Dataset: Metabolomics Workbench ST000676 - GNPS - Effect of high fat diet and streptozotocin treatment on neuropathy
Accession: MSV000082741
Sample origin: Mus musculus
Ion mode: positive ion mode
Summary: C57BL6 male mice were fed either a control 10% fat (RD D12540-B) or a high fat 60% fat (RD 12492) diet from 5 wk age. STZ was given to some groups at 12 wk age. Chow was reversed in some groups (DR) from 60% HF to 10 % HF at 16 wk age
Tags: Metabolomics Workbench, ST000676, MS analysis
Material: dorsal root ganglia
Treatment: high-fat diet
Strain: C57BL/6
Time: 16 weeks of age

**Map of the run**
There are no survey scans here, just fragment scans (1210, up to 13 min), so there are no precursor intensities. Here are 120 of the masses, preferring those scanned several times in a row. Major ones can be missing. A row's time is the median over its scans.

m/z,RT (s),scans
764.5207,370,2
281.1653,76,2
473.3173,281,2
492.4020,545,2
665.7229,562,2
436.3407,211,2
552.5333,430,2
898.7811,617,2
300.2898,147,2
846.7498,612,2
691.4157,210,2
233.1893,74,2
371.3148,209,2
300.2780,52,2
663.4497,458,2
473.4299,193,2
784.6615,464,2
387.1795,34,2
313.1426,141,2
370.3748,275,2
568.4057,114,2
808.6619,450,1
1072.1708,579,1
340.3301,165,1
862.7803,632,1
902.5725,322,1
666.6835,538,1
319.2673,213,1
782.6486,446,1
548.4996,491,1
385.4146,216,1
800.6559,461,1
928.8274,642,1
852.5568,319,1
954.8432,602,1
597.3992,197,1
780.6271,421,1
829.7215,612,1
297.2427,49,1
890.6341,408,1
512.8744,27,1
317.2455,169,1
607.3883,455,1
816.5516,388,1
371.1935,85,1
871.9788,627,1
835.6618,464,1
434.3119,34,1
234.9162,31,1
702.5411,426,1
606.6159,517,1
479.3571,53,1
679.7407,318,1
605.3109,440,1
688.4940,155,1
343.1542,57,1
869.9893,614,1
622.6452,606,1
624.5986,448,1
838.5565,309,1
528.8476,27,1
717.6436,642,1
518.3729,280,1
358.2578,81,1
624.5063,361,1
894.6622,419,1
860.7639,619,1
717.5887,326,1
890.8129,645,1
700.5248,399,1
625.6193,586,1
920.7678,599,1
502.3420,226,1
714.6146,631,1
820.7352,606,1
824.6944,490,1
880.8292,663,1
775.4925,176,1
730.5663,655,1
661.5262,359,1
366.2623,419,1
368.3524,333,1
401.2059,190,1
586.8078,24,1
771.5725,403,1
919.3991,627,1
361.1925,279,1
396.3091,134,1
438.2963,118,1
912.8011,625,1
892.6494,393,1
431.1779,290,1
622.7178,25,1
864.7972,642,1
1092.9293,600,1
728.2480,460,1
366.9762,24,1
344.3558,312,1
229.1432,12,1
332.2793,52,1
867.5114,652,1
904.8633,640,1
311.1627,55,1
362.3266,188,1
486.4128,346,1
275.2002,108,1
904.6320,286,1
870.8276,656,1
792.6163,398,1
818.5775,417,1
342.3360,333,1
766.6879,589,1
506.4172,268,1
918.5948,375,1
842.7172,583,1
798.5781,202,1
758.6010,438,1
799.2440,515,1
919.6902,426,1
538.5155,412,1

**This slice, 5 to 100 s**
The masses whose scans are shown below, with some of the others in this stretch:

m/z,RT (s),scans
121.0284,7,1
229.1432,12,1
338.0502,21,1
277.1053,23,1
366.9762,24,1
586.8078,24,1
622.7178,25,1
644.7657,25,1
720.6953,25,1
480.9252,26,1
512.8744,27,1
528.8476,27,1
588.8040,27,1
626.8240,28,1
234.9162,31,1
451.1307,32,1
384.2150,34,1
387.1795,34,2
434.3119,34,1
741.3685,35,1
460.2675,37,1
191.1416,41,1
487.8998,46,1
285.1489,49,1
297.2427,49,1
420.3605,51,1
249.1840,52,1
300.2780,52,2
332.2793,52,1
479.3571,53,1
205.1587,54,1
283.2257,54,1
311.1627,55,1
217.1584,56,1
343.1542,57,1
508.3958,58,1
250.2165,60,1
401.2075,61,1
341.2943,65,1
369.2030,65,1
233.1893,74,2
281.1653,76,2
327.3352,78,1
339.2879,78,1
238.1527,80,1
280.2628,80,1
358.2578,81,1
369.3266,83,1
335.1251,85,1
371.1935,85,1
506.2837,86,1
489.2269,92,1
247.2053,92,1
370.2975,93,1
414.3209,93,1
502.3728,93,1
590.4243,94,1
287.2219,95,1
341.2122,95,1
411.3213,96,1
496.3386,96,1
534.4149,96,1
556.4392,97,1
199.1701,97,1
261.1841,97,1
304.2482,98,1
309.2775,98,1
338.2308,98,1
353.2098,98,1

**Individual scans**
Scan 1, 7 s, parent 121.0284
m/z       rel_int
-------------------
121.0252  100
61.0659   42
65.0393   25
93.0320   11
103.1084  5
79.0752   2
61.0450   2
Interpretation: Low-mass fragments fit 65.0393 C5H5+.

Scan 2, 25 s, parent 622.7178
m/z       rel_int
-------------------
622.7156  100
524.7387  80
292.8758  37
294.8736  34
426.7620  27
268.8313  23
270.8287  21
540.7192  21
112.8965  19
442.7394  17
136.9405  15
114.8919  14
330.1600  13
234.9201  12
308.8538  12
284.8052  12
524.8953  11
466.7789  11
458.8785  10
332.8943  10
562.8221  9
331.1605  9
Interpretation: Reads as inorganic or metal-containing ion.

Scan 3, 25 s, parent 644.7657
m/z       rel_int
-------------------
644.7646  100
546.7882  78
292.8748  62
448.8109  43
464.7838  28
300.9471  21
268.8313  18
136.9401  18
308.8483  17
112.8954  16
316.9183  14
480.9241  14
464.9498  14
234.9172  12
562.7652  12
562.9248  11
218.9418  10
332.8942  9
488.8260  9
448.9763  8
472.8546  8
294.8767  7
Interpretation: Reads as inorganic or metal-containing ion.

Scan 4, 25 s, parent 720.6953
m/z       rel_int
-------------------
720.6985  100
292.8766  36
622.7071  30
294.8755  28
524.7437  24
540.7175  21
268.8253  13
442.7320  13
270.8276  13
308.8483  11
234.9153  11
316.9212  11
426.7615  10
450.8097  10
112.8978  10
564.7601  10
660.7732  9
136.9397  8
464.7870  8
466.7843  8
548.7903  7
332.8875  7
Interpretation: Ion formula probably C48H91NNaO+. Much of the strong signal is not assigned to this ion.

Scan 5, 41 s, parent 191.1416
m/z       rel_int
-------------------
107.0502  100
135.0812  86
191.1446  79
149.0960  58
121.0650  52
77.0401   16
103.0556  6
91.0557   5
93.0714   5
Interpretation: The ion is C13H19O+.
Peaks:
  191.1446 = C13H19O+ (precursor)
  149.0960 = C10H13O+ loss of C3H6
  135.0812 = C9H11O+ loss of C4H8
  121.0650 = C8H9O+ loss of C5H10
  107.0502 = C7H7O+ loss of C6H12

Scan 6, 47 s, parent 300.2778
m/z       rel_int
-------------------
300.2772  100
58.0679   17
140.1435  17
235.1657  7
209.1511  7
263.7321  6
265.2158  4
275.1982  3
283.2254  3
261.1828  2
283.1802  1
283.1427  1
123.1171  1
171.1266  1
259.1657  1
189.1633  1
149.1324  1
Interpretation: No annotation.

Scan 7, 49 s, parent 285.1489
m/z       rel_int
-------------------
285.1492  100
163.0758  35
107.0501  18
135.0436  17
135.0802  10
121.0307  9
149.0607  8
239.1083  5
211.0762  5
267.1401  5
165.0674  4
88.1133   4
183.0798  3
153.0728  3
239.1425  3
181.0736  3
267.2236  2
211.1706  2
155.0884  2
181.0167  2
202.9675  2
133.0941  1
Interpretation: Likely formula C18H20O3 ([M+H]+, ion C18H21O3+).
Chance of each structure for C18H20O3 [M+H]+:
  1,2-bis(4-ethoxyphenyl)ethanone, CCOc1ccc(CC(=O)c2ccc(OCC)cc2)cc1 15%
  2,2-bis(4-ethoxyphenyl)acetaldehyde, CCOc1ccc(C(C=O)c2ccc(OCC)cc2)cc1 9%
  something else 76%
Peaks:
  285.1492 = C18H21O3+ (precursor)
  267.1401 = C18H19O2+ loss of H2O
  239.1425 = C17H19O+ loss of CH2O2
  239.1083 = C16H15O2+ loss of C2H6O
  211.0762 = C14H11O2+ loss of C4H10O
  183.0798 = C13H11O+ loss of C5H10O2
  163.0758 = C10H11O2+ loss of C8H10O
  149.0607 = C9H9O2+ loss of C9H12O
  135.0802 = C9H11O+ loss of C9H10O2
  135.0436 = C8H7O2+ loss of C10H14O
  107.0501 = C7H7O+ loss of C11H14O2

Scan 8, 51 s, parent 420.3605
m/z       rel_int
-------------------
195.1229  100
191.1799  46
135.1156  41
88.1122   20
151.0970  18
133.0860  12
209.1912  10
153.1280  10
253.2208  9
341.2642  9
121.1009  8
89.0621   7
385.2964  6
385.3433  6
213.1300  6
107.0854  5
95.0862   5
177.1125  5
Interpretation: Low-mass fragments fit 121.1009 C9H13+, 107.0854 C8H11+, 88.1122 C5H14N+.

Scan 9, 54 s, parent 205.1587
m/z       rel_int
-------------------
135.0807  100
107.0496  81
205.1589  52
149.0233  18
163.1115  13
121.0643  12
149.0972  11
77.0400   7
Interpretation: The ion is C14H21O+.
Peaks:
  205.1589 = C14H21O+ (precursor)
  163.1115 = C11H15O+ loss of C3H6
  149.0972 = C10H13O+ loss of C4H8
  135.0807 = C9H11O+ loss of C5H10
  121.0643 = C8H9O+ loss of C6H12
  107.0496 = C7H7O+ loss of C7H14

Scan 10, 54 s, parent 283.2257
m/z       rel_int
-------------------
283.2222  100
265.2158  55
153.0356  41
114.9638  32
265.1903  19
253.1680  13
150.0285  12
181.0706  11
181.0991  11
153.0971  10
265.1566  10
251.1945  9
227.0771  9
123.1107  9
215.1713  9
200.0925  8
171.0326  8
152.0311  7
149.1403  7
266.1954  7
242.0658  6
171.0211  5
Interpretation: Mass differences fit H2O to 265.2158. Low-mass fragments fit 149.1403 C5H17N4O+.

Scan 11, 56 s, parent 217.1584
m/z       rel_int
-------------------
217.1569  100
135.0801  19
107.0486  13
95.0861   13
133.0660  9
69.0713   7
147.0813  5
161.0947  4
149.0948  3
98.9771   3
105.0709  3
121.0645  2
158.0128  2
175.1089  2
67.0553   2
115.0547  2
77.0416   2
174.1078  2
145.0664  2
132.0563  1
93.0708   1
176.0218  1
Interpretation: Ranked ion formulas (unconfirmed): C15H21O+, score 0.86. Assuming C15H21O+: assigned ions: 147.0813 C10H11O+, 135.0801 C9H11O+, 133.0660 C9H9O+, 121.0645 C8H9O+, 115.0547 C9H7+, 107.0486 C7H7O+, 105.0709 C8H9+, 95.0861 C7H11+, 93.0708 C7H9+, 67.0553 C5H7+.

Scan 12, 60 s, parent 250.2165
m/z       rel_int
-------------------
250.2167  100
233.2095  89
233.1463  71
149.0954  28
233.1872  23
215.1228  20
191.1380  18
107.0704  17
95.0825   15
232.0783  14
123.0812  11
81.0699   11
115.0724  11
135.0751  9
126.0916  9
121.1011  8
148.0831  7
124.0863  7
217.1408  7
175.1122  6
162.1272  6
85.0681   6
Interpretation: Low-mass fragments fit 123.0812 C8H11O+, 121.1011 C9H13+, 81.0699 C6H9+.

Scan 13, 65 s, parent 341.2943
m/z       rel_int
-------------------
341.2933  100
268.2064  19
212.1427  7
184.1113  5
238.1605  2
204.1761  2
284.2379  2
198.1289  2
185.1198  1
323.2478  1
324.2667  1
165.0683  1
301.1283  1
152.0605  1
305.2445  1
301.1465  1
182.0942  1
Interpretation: Likely formula C23H36N2 ([M+H]+, ion C23H37N2+).
Chance of each structure for C23H36N2 [M+H]+:
  CC1(C)CC=C(c2cc(C3CC(C)(C)NC(C)(C)C3)ccc2N)CC1 6%
  CCCCN=C1C(Nc2c(C(C)C)cccc2C(C)C)=C(C)CC1C 4%
  something else 90%
Peaks:
  341.2933 = C23H37N2+ (precursor)
  324.2667 = C23H34N+ loss of NH3
  284.2379 = C20H30N+ loss of C3H7N
  268.2064 = C19H26N+ loss of C4H11N
  212.1427 = C15H18N+ loss of C8H19N
  204.1761 = C14H22N+ loss of C9H15N
  198.1289 = C14H16N+ loss of C9H21N
  184.1113 = C13H14N+ loss of C10H23N

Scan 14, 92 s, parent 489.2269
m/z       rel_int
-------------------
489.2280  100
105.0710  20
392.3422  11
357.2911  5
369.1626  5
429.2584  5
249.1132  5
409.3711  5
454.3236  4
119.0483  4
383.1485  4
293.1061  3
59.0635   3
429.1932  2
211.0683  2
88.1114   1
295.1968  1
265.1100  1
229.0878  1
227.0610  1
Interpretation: Low-mass fragments fit 105.0710 C8H9+, 88.1114 C5H14N+.

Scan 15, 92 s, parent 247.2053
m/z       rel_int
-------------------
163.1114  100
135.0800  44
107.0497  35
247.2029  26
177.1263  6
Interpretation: Ion formula probably C17H27O+.
Peaks:
  247.2029 = C17H27O+ (precursor)
  177.1263 = C12H17O+ loss of C5H10
  163.1114 = C11H15O+ loss of C6H12
  135.0800 = C9H11O+ loss of C8H16
  107.0497 = C7H7O+ loss of C10H20

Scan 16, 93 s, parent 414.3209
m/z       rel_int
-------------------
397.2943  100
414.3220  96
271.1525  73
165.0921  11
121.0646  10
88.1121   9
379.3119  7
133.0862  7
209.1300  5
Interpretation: The ion is C23H44NO5+.
Peaks:
  414.3220 = C23H44NO5+ (precursor)
  397.2943 = C23H41O5+ loss of NH3
  271.1525 = C14H23O5+ loss of C9H21N
  165.0921 = C10H13O2+
  121.0646 = C8H9O+

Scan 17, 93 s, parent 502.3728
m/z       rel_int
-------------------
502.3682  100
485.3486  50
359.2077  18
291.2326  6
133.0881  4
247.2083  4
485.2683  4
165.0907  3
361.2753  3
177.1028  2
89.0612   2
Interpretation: Mass differences fit NH3 to 485.3486.

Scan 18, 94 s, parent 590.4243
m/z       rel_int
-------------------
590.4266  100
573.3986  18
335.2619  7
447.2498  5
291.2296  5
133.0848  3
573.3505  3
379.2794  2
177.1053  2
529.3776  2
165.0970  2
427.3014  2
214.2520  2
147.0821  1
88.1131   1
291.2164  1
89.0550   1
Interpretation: Ion formula probably C31H60NO9+. This scan alone may not settle the call.

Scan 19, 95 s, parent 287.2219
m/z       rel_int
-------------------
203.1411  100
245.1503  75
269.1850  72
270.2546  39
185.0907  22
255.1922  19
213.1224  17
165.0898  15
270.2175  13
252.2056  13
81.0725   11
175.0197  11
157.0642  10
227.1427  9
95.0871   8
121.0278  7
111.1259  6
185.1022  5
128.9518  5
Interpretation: Ion formula probably C16H31O4+. This scan alone may not settle the call.

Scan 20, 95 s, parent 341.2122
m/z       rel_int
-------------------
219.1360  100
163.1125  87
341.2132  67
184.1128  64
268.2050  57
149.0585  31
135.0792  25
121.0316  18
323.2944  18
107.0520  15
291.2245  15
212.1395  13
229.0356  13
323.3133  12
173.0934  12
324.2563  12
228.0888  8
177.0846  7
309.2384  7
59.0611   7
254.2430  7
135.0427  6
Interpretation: Ion formula probably C22H29O3+. This scan alone may not settle the call.

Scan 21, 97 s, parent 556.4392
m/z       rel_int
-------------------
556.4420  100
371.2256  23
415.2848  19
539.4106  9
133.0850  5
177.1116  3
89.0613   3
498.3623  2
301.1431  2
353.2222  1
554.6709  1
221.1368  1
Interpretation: Tentatively Octaethylene glycol monododecyl ether, CCCCCCCCCCCCOCCOCCOCCOCCOCCOCCOCCOCCO or a related isomer (C28H58O9, [M+NH4]+). Class: Organooxygen compounds. This scan alone may not settle the call.
Peaks:
  556.4420 = C28H62NO9+ (precursor)
  498.3623 = C24H52NO9+ loss of C4H10
  371.2256 = C16H35O9+ loss of C12H27N
  177.1116 = C8H17O4+
  133.0850 = C6H13O3+

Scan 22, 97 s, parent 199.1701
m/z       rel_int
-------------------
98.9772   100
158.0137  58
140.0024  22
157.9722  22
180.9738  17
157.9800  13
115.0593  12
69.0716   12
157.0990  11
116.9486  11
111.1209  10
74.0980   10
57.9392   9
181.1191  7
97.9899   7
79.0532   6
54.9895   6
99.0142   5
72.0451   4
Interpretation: Ion formula probably C12H23O2+. This spectrum alone may not be enough to confirm it. Much of the strong signal is not assigned to this ion.

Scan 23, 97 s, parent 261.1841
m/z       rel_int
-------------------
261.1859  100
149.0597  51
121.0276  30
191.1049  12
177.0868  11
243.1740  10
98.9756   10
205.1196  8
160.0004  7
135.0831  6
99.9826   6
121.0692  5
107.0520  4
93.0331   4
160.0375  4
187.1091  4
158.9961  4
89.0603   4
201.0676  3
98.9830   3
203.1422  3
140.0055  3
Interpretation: Mass differences fit H2O to 243.1740. Ranked ion formulas (unconfirmed): C17H25O2+, score 0.86. Assuming C17H25O2+: peaks explained: 243.1740 C17H23O+, 203.1422 C14H19O+, 149.0597 C9H9O2+, 121.0276 C7H5O2+, 93.0331 C6H5O+.

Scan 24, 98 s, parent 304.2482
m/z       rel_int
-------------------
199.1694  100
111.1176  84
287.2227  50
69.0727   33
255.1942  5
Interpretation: Likely 2,2,4-Trimethyl-1,3-pentadienol diisobutyrate, CC(C)C(=O)OCC(C)(C)C(OC(=O)C(C)C)C(C)C (C16H30O4, [M+NH4]+). Class: Carboxylic acids and derivatives.
Chance of each structure for C16H30O4 [M+NH4]+:
  2,2,4-Trimethyl-1,3-pentadienol diisobutyrate, CC(C)C(=O)OCC(C)(C)C(OC(=O)C(C)C)C(C)C 89%
  something else 11%
Peaks:
  287.2227 = C16H31O4+ loss of NH3
  255.1942 = C15H27O3+
  199.1694 = C12H23O2+ loss of C4H11NO2
  111.1176 = C8H15+ loss of C8H19NO4

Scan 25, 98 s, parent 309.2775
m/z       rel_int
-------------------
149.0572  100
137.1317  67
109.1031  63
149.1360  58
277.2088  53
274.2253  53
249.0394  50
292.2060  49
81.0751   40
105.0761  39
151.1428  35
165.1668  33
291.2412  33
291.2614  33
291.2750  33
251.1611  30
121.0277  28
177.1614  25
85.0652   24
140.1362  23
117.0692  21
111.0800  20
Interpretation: Ion formula probably C20H37O2+.

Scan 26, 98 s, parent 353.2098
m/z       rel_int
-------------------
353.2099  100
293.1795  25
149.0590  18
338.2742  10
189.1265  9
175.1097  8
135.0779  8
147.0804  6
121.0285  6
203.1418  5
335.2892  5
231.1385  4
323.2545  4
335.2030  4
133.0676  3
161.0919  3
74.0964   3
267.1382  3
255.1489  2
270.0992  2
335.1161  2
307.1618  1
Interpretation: Ion formula probably C23H29O3+. This scan alone may not settle the call.

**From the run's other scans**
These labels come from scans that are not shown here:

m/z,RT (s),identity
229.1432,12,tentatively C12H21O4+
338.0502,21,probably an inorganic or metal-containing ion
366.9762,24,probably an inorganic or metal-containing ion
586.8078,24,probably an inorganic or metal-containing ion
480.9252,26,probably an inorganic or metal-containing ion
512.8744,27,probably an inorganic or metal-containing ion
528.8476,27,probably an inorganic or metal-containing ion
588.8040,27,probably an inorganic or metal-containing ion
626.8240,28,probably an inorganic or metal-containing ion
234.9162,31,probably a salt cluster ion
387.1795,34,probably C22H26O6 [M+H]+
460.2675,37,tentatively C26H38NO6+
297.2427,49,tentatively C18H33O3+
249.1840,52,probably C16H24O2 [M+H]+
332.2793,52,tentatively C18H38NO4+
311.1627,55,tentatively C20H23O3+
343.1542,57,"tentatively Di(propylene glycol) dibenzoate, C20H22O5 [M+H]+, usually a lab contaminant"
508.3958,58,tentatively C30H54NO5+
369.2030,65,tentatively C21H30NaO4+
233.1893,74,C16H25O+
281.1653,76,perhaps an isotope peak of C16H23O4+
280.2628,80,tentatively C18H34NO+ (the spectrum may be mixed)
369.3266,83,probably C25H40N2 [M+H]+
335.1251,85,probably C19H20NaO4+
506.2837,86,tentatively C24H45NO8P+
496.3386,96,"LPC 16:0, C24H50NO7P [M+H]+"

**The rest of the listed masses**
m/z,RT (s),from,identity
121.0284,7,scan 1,no label
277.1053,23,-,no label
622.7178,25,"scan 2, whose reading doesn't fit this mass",no label
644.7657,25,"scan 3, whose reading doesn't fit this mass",no label
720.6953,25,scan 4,tentatively C48H91NNaO+ (the spectrum may be mixed)
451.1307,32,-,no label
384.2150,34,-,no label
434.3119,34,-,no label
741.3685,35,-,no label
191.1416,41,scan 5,C13H19O+
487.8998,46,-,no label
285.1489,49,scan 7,probably C18H20O3 [M+H]+
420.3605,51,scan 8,no label
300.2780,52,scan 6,no label
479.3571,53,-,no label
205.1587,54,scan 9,C14H21O+
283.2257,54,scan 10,no label
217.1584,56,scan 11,no label
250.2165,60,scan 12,no label
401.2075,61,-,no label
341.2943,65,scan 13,probably C23H36N2 [M+H]+
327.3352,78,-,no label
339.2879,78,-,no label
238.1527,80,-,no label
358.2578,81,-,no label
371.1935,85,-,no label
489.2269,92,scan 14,no label
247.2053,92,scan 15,tentatively C17H27O+
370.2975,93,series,"likely an ethoxylated polymer, one of a series with steps of C2H4O"
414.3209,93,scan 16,"C23H44NO5+, in a PEG-type series, so probably a contaminant"
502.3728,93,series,"likely an ethoxylated polymer, one of a series with steps of C2H4O"
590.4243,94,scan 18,"tentatively C31H60NO9+, in a PEG-type series, so probably a contaminant"
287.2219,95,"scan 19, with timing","probably [M+H]+ of the molecule that gives 304.2482 (C16H30O4), usually a lab contaminant"
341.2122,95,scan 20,tentatively C22H29O3+
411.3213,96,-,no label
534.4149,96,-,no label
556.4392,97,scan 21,"tentatively Octaethylene glycol monododecyl ether or an isomer, C28H58O9 [M+NH4]+, usually a lab contaminant"
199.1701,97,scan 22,tentatively C12H23O2+ (the spectrum may be mixed)
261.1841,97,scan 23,no label
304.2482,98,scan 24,"likely 2,2,4-Trimethyl-1,3-pentadienol diisobutyrate, C16H30O4 [M+NH4]+, usually a lab contaminant"
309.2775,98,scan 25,tentatively C20H37O2+
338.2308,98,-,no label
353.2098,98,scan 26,tentatively C23H29O3+

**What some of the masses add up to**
- At 98 s, 2 masses probably come from one molecule, likely 2,2,4-Trimethyl-1,3-pentadienol diisobutyrate (C16H30O4), usually a lab contaminant: 304.2482 [M+NH4]+ and 287.2219 [M+H]+.